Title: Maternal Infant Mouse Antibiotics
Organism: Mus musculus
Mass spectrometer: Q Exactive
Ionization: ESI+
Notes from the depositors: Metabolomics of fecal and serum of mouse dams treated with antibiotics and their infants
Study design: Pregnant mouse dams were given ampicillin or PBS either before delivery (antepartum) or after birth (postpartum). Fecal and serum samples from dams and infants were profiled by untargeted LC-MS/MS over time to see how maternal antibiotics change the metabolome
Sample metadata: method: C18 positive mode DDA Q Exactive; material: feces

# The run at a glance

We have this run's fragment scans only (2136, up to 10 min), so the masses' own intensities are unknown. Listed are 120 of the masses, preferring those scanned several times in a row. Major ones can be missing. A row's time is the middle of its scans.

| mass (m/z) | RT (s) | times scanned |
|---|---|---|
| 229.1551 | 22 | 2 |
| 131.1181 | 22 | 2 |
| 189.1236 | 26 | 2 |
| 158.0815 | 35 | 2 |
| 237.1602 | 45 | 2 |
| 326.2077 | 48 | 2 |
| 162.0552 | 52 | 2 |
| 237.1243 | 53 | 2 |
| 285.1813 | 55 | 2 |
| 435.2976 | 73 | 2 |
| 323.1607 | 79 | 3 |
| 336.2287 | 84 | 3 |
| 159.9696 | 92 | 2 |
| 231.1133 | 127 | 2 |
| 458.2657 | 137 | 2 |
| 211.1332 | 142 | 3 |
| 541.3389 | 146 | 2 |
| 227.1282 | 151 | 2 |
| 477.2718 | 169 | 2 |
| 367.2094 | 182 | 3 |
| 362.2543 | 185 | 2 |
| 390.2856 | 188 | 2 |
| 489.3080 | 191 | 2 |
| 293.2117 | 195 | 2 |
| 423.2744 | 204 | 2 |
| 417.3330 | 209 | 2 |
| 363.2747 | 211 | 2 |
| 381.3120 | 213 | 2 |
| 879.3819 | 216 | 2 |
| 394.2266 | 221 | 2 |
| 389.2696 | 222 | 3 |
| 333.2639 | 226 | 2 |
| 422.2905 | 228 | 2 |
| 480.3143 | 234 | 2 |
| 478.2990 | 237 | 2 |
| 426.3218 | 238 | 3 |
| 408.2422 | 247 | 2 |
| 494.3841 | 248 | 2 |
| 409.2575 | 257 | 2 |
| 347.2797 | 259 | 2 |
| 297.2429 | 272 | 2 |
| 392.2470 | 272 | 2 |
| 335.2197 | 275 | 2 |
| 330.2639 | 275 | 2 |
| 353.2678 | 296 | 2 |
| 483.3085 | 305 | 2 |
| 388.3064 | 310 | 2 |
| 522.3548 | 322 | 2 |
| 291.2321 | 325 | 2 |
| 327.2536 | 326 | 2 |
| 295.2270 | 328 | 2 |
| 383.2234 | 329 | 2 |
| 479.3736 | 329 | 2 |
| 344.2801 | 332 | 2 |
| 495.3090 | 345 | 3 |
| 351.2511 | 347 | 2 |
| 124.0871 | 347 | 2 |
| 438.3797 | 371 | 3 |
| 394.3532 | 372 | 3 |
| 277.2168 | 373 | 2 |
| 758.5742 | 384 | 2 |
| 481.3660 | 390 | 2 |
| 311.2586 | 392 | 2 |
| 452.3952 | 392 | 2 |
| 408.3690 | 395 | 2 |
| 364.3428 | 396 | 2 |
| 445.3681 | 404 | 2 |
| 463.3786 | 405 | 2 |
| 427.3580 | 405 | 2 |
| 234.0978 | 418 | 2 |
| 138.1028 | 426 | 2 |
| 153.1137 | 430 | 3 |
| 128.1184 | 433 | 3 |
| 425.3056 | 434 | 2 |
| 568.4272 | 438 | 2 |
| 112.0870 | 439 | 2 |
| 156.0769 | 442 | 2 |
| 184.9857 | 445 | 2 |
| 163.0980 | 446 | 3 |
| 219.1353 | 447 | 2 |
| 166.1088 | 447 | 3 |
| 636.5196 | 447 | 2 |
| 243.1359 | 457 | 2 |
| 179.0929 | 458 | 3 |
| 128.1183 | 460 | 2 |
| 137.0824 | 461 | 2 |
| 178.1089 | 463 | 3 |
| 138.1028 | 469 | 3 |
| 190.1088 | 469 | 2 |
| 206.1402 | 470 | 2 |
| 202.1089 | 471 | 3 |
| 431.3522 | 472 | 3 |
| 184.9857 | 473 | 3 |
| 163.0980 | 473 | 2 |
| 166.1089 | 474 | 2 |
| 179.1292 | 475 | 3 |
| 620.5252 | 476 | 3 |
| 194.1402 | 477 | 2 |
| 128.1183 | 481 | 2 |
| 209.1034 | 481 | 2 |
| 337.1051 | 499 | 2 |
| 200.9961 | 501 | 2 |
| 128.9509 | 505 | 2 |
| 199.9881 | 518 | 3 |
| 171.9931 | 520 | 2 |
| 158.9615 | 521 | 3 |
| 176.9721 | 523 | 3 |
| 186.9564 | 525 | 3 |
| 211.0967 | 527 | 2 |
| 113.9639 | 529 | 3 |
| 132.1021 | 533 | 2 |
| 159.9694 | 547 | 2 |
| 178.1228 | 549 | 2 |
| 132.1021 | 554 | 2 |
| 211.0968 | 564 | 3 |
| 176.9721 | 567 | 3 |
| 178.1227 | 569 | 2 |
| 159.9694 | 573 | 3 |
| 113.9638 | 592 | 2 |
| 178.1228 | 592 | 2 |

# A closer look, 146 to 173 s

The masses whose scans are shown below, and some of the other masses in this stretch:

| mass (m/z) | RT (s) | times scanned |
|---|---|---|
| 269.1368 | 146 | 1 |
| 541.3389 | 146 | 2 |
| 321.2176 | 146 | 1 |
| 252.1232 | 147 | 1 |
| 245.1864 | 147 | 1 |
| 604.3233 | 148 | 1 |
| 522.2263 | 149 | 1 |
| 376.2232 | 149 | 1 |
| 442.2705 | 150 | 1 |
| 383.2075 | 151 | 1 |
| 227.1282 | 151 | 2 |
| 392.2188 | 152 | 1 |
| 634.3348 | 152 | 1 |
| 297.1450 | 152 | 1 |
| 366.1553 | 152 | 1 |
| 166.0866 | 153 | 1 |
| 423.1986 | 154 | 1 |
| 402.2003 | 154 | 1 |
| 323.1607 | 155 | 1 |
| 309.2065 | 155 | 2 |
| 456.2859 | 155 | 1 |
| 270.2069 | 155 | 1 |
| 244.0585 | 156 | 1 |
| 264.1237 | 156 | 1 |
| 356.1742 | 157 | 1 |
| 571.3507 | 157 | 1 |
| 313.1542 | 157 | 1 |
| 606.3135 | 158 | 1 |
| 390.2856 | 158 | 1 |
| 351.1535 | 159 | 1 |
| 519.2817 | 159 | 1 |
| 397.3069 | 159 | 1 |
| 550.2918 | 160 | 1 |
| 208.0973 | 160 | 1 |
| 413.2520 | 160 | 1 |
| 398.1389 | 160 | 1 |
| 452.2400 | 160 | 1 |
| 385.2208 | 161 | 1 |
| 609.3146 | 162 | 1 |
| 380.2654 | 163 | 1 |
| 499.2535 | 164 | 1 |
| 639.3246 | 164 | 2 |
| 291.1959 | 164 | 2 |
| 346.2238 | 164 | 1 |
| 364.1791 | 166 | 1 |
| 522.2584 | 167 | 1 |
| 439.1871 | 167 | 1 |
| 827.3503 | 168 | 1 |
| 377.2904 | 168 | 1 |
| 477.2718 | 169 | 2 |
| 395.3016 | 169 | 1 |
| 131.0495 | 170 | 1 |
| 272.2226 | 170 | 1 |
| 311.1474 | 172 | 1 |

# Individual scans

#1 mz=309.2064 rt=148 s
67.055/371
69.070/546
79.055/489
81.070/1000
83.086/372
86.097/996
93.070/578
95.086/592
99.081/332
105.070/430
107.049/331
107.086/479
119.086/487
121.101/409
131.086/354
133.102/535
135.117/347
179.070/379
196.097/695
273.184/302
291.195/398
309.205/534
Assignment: Neutral losses: H2O to 291.195, 2 H2O to 273.184. Fragments with one fitting formula: 135.117 C10H15+, 133.102 C10H13+, 131.086 C10H11+, 119.086 C9H11+, 107.086 C8H11+, 107.049 C7H7O+, 105.070 C8H9+, 99.081 C6H11O+, 95.086 C7H11+, 93.070 C7H9+, 86.097 C5H12N+, 83.086 C6H11+, 81.070 C6H9+, 79.055 C6H7+, 69.070 C5H9+, 67.055 C5H7+. Commonly read as 86.097 (leucine or isoleucine immonium), though other structures fit.

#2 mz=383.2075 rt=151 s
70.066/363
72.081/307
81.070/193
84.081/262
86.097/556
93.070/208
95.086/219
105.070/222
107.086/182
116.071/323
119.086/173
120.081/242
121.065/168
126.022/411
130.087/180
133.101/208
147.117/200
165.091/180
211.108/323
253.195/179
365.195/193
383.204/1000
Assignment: Fragments with one fitting formula: 165.091 C10H13O2+, 147.117 C11H15+, 133.101 C10H13+, 130.087 C6H12NO2+, 121.065 C8H9O+, 120.081 C8H10N+, 119.086 C9H11+, 116.071 C5H10NO2+, 107.086 C8H11+, 105.070 C8H9+, 95.086 C7H11+, 93.070 C7H9+, 86.097 C5H12N+, 84.081 C5H10N+, 81.070 C6H9+, 72.081 C4H10N+, 70.066 C4H8N+. Commonly read as 120.081 (phenylalanine immonium), 86.097 (leucine or isoleucine immonium), 84.081 (lysine or pipecolate immonium), though other structures fit.

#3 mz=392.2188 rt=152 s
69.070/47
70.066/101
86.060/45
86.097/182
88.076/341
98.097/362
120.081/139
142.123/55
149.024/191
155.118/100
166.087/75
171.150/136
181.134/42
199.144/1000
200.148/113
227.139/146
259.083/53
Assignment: Best ion formula, uncertain: C20H30N3O5+. Confidence 0.62.
Fragment ions: 69.070 C5H9+; 70.066 C4H8N+; 86.060 C4H8NO+; 86.097 C5H12N+; 88.076 C4H10NO+; 98.097 C6H12N+; 120.081 C8H10N+; 142.123 C8H16NO+; 149.024 C8H5O3+; 155.118 C8H15N2O+; 166.087 C9H12NO2+; 171.150 C9H19N2O+; 181.134 C10H17N2O+; 199.144 C10H19N2O2+ loss of C10H11NO3; 227.139 C11H19N2O3+ loss of C9H11NO2

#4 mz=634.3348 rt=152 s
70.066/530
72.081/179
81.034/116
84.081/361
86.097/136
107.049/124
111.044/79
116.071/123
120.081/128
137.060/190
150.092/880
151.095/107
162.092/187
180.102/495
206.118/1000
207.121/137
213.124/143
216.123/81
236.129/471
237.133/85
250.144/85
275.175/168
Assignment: Fragments with one fitting formula: 150.092 C9H12NO+, 137.060 C8H9O2+, 120.081 C8H10N+, 116.071 C5H10NO2+, 111.044 C6H7O2+, 107.049 C7H7O+, 86.097 C5H12N+, 84.081 C5H10N+, 81.034 C5H5O+, 72.081 C4H10N+, 70.066 C4H8N+. Commonly read as 84.081 (lysine or pipecolate immonium), 70.066 (proline immonium), though other structures fit. Formula candidates: C32H48N3O10+, score 0.09.

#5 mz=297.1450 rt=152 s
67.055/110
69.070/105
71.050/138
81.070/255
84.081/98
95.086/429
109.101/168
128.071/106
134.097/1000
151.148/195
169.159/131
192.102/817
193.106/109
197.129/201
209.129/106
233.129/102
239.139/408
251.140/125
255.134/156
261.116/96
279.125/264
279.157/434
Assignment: Ion C14H21N2O5+, likely [M+H]+ of C14H20N2O5; structure open. Confidence 0.89. Class: Carboxylic acids and derivatives. This scan alone may not settle the call.
Structure candidates for C14H20N2O5 [M+H]+, most likely first: CC(=O)NC(CCCCn1cccc1C(=O)CO)C(=O)O (in silico) (9%); CC(=O)NC(CCCCn1c(C=O)ccc1CO)C(=O)O (in silico) (3%); something else (88%)
Fragment ions: 67.055 C5H7+; 69.070 C5H9+; 71.050 C4H7O+; 81.070 C6H9+; 84.081 C5H10N+; 95.086 C7H11+; 109.101 C8H13+ loss of C6H8N2O5; 128.071 C6H10NO2+ loss of C8H11NO3; 134.097 C9H12N+ loss of C5H9NO5; 151.148 C11H19+ loss of C3H2N2O5; 169.159 C11H21O+ loss of C3N2O4; 192.102 C11H14NO2+ loss of C3H7NO3; 197.129 C10H17N2O2+ loss of C4H4O3; 209.129 C11H17N2O2+ loss of C3H4O3; 233.129 C13H17N2O2+ loss of CH2O2 + H2O; 239.139 C12H19N2O3+ loss of C2H2O2; 251.140 C13H19N2O3+ loss of CH2O2; 255.134 C12H19N2O4+ loss of C2H2O

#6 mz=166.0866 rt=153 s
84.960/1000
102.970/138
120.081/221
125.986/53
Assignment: Ion formula C9H12NO2+; adduct and structure open. Some main peaks are unassigned, so the spectrum may be mixed.

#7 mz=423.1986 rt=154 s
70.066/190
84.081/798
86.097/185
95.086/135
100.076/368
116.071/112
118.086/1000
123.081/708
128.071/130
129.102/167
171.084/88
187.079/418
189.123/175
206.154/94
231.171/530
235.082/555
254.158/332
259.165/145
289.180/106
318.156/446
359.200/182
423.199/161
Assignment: Ion C18H35N2O5S2+, likely [M+H]+ of C18H34N2O5S2; structure open. Confidence 0.75. Class: Carboxylic acids and derivatives. This scan alone may not settle the call.
Fragment ions: 70.066 C4H8N+; 84.081 C5H10N+; 86.097 C5H12N+; 95.086 C7H11+; 100.076 C5H10NO+; 116.071 C5H10NO2+; 118.086 C5H12NO2+; 123.081 C8H11O+; 128.071 C6H10NO2+; 129.102 C6H13N2O+; 171.084 C9H15OS+; 187.079 C9H15O2S+; 189.123 C8H17N2O3+; 206.154 C13H20NO+; 231.171 C11H23N2O3+ loss of C7H12O2S2; 235.082 C10H19O2S2+ loss of C8H16N2O3; 254.158 C14H24NOS+ loss of C4H11NO4S; 259.165 C12H23N2O4+ loss of C6H12OS2; 318.156 C15H28NO2S2+ loss of C3H7NO3; 359.200 C17H31N2O4S+ loss of CH4OS; 423.199 C18H35N2O5S2+ (precursor)

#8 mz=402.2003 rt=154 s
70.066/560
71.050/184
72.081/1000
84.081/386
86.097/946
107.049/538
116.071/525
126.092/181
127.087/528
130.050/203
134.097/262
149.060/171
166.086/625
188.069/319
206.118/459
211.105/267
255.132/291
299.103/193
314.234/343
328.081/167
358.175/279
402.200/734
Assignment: Ion C19H29N3NaO5+, likely [M+Na]+ of C19H29N3O5; structure open. This scan alone may not settle the call. Confidence 0.92.
Structure candidates for C19H29N3O5 [M+Na]+, most likely first: Thr-Ile-Phe, CCC(C)C(NC(=O)C(N)C(C)O)C(=O)NC(Cc1ccccc1)C(=O)O (10%); something else (90%)
Fragment ions: 70.066 C4H8N+; 71.050 C4H7O+; 72.081 C4H10N+; 84.081 C5H10N+; 86.097 C5H12N+; 107.049 C7H7O+; 116.071 C5H10NO2+; 126.092 C7H12NO+; 127.087 C6H11N2O+; 130.050 C5H8NO3+; 134.097 C9H12N+; 149.060 C9H9O2+; 166.086 C9H12NO2+; 188.069 C9H11NNaO2+; 206.118 C12H16NO2+ loss of C7H13N2NaO3; 211.105 C8H16N2NaO3+ loss of C11H13NO2; 255.132 C10H20N2NaO4+ loss of C9H9NO; 402.200 C19H29N3NaO5+ (precursor)

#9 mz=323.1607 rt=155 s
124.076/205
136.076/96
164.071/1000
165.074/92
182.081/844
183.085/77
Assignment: Best ion formula, uncertain: C16H23N2O5+. Confidence 0.51.
Fragment ions: 124.076 C7H10NO+ loss of C9H13NO4; 136.076 C8H10NO+ loss of C8H13NO4; 164.071 C9H10NO2+ loss of C7H13NO3; 182.081 C9H12NO3+ loss of C7H11NO2

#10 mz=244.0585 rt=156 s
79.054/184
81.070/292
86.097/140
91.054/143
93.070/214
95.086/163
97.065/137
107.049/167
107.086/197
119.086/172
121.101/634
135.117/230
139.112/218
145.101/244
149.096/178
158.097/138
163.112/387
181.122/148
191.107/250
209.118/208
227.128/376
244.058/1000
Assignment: Ion formula C11H11NNaO4+; adduct and structure open. Another ion of the same compound would help confirm this. Some main peaks are unassigned, so the spectrum may be mixed.

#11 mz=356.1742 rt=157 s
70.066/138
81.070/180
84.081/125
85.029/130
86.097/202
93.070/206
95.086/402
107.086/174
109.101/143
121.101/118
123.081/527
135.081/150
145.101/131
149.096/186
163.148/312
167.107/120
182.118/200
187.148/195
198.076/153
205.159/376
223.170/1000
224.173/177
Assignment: Fragments with one fitting formula: 167.107 C10H15O2+, 163.148 C12H19+, 149.096 C10H13O+, 145.101 C11H13+, 135.081 C9H11O+, 123.081 C8H11O+, 109.101 C8H13+, 107.086 C8H11+, 95.086 C7H11+, 93.070 C7H9+, 86.097 C5H12N+, 85.029 C4H5O2+, 84.081 C5H10N+, 81.070 C6H9+, 70.066 C4H8N+. Commonly read as 86.097 (leucine or isoleucine immonium), though other structures fit.

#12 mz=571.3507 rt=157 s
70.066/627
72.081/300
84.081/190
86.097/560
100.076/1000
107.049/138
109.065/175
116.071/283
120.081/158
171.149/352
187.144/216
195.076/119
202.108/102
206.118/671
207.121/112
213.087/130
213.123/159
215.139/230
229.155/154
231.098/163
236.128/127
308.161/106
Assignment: Fragments with one fitting formula: 171.149 C9H19N2O+, 120.081 C8H10N+, 116.071 C5H10NO2+, 109.065 C7H9O+, 107.049 C7H7O+, 100.076 C5H10NO+, 86.097 C5H12N+, 84.081 C5H10N+, 72.081 C4H10N+, 70.066 C4H8N+. Commonly read as 120.081 (phenylalanine immonium), 86.097 (leucine or isoleucine immonium), 84.081 (lysine or pipecolate immonium), though other structures fit. Formula candidates: C29H52N2O7P+, score 0.11.

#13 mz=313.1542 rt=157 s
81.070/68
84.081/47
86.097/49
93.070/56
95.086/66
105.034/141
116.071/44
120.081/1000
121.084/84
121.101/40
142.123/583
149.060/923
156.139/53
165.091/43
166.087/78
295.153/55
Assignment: Fragments with one fitting formula: 166.087 C9H12NO2+, 156.139 C9H18NO+, 142.123 C8H16NO+, 120.081 C8H10N+, 95.086 C7H11+, 93.070 C7H9+, 81.070 C6H9+. Commonly read as 120.081 (phenylalanine immonium), though other structures fit. Formula candidates: C18H21N2O3+, score 0.16. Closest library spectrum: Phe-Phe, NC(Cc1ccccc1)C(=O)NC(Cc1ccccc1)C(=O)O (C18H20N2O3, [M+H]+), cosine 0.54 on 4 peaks; too weak to name it.

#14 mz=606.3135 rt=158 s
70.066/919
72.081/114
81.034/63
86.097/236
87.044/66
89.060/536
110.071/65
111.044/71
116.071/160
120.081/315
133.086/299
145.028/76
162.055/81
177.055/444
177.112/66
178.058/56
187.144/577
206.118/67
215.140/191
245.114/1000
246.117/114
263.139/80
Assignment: Ion C29H44N5O9+, likely [M+H]+ of C29H43N5O9; structure open. This scan alone may not settle the call. Confidence 0.88.
Structure candidates for C29H43N5O9 [M+H]+, most likely first: CC(C)CC(NC(=O)C(NC(=O)CCC(N)C(=O)O)C(C)O)C(=O)NC(Cc1ccccc1)C(=O)N1CCCC1C(=O)O (in silico) (9%); CC(C)CC(NC(=O)C(NC(=O)C(N)CCC(=O)O)C(C)O)C(=O)NC(Cc1ccccc1)C(=O)N1CCCC1C(=O)O (in silico) (5%); something else (86%)
Fragment ions: 70.066 C4H8N+; 72.081 C4H10N+; 81.034 C5H5O+; 86.097 C5H12N+; 87.044 C4H7O2+; 89.060 C4H9O2+; 110.071 C5H8N3+; 111.044 C6H7O2+; 116.071 C5H10NO2+; 120.081 C8H10N+; 133.086 C6H13O3+; 145.028 C9H5O2+; 162.055 C9H8NO2+; 177.055 C10H9O3+; 177.112 C8H17O4+; 187.144 C9H19N2O2+; 206.118 C12H16NO2+; 215.140 C10H19N2O3+; 245.114 C10H17N2O5+; 263.139 C14H19N2O3+

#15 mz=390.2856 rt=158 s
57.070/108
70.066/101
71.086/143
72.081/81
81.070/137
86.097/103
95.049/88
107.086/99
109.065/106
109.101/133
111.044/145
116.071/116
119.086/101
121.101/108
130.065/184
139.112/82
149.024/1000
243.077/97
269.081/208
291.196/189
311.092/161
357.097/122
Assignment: Best ion formula, uncertain: C20H40NO6+. Confidence 0.55.
Fragment ions: 57.070 C4H9+; 70.066 C4H8N+; 71.086 C5H11+; 72.081 C4H10N+; 81.070 C6H9+; 86.097 C5H12N+; 95.049 C6H7O+; 107.086 C8H11+; 109.065 C7H9O+; 109.101 C8H13+; 111.044 C6H7O2+; 116.071 C5H10NO2+; 119.086 C9H11+; 130.065 C9H8N+; 139.112 C9H15O+; 149.024 C8H5O3+; 291.196 C18H27O3+

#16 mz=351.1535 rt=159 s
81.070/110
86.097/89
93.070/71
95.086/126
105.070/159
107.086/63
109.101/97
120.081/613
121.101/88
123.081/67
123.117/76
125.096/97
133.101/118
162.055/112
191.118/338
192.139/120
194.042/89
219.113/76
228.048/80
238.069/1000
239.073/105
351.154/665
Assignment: Ion C15H24N2NaO6+, likely [M+Na]+ of C15H24N2O6; structure open. Another ion of the same compound would help confirm this. Confidence 0.78.
Fragment ions: 81.070 C6H9+; 86.097 C5H12N+; 93.070 C7H9+; 95.086 C7H11+; 105.070 C8H9+; 107.086 C8H11+; 109.101 C8H13+; 120.081 C8H10N+; 123.081 C8H11O+; 123.117 C9H15+; 125.096 C8H13O+; 133.101 C10H13+; 162.055 C9H8NO2+; 191.118 C11H15N2O+ loss of C4H9NaO5; 192.139 C12H18NO+ loss of C3H6NNaO5; 194.042 C7H9NNaO4+ loss of C8H15NO2; 219.113 C12H15N2O2+; 228.048 C7H11NNaO6+ loss of C8H13N; 238.069 C9H13NNaO5+ loss of C6H11NO; 351.154 C15H24N2NaO6+ (precursor)

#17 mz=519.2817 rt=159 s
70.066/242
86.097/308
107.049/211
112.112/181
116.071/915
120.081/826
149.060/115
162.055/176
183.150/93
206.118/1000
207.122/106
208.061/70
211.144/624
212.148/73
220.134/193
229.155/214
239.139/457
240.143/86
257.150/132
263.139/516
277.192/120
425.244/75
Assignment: Ion C26H39N4O7+, likely [M+H]+ of C26H38N4O7; structure open. Confidence 0.84. Class: Carboxylic acids and derivatives.
Fragment ions: 70.066 C4H8N+; 86.097 C5H12N+; 107.049 C7H7O+; 112.112 C7H14N+; 116.071 C5H10NO2+; 120.081 C8H10N+; 149.060 C9H9O2+; 162.055 C9H8NO2+; 183.150 C10H19N2O+; 206.118 C12H16NO2+; 208.061 C10H10NO4+; 211.144 C11H19N2O2+; 220.134 C13H18NO2+; 229.155 C11H21N2O3+; 239.139 C12H19N2O3+; 257.150 C12H21N2O4+; 263.139 C14H19N2O3+; 277.192 C16H25N2O2+; 425.244 C25H33N2O4+ loss of CH6N2O3

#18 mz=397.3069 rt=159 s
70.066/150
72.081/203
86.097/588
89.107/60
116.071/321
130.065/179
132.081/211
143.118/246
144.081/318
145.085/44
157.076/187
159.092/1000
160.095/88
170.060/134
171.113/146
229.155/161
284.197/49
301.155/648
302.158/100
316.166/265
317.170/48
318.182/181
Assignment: Ion C22H41N2O4+, likely [M+H]+ of C22H40N2O4; structure open. This scan alone may not settle the call. Confidence 0.81.
Fragment ions: 70.066 C4H8N+; 72.081 C4H10N+; 86.097 C5H12N+; 89.107 C4H13N2+; 116.071 C5H10NO2+; 130.065 C9H8N+; 132.081 C9H10N+; 143.118 C7H15N2O+; 144.081 C10H10N+; 157.076 C10H9N2+; 159.092 C10H11N2+; 170.060 C11H8NO+; 171.113 C8H15N2O2+; 229.155 C11H21N2O3+ loss of C11H20O

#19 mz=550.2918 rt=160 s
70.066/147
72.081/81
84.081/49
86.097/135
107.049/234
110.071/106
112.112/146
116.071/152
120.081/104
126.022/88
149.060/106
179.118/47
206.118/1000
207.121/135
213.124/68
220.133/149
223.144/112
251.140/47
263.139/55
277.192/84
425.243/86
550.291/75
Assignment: Fragments with one fitting formula: 120.081 C8H10N+, 116.071 C5H10NO2+, 112.112 C7H14N+, 110.071 C5H8N3+, 107.049 C7H7O+, 86.097 C5H12N+, 72.081 C4H10N+, 70.066 C4H8N+. Formula candidates: C31H40N3O6+, score 0.32.

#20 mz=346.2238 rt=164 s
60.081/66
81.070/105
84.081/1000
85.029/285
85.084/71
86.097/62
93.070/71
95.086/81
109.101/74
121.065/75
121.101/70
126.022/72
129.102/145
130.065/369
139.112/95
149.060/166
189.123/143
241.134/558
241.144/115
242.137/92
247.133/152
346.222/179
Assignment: Ion C17H32NO6+, likely [M+H]+ of C17H31NO6; structure open. Confidence 0.87. Class: Fatty Acyls. This scan alone may not settle the call.
Fragment ions: 60.081 C3H10N+; 81.070 C6H9+; 84.081 C5H10N+; 85.029 C4H5O2+; 86.097 C5H12N+; 93.070 C7H9+; 95.086 C7H11+; 109.101 C8H13+; 121.065 C8H9O+; 130.065 C9H8N+; 139.112 C9H15O+; 149.060 C9H9O2+; 241.144 C13H21O4+ loss of C4H11NO2; 247.133 C15H19O3+; 346.222 C17H32NO6+ (precursor)

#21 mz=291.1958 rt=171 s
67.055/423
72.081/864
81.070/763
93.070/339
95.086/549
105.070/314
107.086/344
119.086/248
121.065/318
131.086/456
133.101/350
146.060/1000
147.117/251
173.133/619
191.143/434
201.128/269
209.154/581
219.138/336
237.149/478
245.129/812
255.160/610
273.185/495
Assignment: Neutral losses: H2O to 273.185. Fragments with one fitting formula: 173.133 C13H17+, 147.117 C11H15+, 133.101 C10H13+, 131.086 C10H11+, 121.065 C8H9O+, 119.086 C9H11+, 107.086 C8H11+, 105.070 C8H9+, 95.086 C7H11+, 93.070 C7H9+, 81.070 C6H9+, 72.081 C4H10N+, 67.055 C5H7+.

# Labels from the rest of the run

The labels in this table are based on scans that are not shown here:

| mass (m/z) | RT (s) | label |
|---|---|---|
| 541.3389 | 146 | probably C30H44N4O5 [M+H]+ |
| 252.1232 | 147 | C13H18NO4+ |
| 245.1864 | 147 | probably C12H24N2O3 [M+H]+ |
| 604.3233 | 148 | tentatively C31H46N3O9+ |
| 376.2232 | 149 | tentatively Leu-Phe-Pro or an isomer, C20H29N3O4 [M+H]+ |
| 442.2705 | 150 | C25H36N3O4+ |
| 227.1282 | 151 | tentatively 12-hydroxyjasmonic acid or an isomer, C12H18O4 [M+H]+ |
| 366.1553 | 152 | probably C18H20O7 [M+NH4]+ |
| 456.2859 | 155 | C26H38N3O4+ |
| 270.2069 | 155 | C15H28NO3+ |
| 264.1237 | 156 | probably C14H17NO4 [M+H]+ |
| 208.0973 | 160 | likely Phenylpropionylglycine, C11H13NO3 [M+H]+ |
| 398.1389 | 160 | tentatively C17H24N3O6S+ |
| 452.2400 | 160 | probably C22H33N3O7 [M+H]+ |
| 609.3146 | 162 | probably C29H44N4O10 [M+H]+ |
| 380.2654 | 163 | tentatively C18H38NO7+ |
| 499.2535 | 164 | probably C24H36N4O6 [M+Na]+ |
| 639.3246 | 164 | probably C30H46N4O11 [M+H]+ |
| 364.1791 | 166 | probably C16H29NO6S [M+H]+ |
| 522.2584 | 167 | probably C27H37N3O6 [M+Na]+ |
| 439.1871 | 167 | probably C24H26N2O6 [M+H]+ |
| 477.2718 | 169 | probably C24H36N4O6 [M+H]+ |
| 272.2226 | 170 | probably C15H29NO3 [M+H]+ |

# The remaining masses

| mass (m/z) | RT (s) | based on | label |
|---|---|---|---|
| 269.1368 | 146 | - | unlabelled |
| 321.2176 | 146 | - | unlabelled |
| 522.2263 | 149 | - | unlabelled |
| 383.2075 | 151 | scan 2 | unlabelled |
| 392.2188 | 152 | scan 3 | tentatively C20H30N3O5+ |
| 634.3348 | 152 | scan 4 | unlabelled |
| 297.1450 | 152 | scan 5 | probably C14H20N2O5 [M+H]+ |
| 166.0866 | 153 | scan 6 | probably C9H12NO2+ (the spectrum may be mixed) |
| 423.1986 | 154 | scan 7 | probably C18H34N2O5S2 [M+H]+ |
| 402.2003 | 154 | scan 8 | probably C19H29N3O5 [M+Na]+ |
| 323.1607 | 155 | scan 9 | tentatively C16H23N2O5+ |
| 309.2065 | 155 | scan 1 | unlabelled |
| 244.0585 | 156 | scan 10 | probably C11H11NNaO4+ (the spectrum may be mixed) |
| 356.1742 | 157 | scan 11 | unlabelled |
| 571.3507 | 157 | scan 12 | unlabelled |
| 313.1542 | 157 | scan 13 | unlabelled |
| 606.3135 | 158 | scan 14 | probably C29H43N5O9 [M+H]+ |
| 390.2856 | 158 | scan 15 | tentatively C20H40NO6+ |
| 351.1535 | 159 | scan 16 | probably C15H24N2O6 [M+Na]+ |
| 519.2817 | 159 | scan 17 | probably C26H38N4O7 [M+H]+ |
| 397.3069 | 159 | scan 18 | probably C22H40N2O4 [M+H]+ |
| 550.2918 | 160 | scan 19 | unlabelled |
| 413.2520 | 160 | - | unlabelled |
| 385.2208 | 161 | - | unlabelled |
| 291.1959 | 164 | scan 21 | unlabelled |
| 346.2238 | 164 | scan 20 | probably C17H31NO6 [M+H]+ |
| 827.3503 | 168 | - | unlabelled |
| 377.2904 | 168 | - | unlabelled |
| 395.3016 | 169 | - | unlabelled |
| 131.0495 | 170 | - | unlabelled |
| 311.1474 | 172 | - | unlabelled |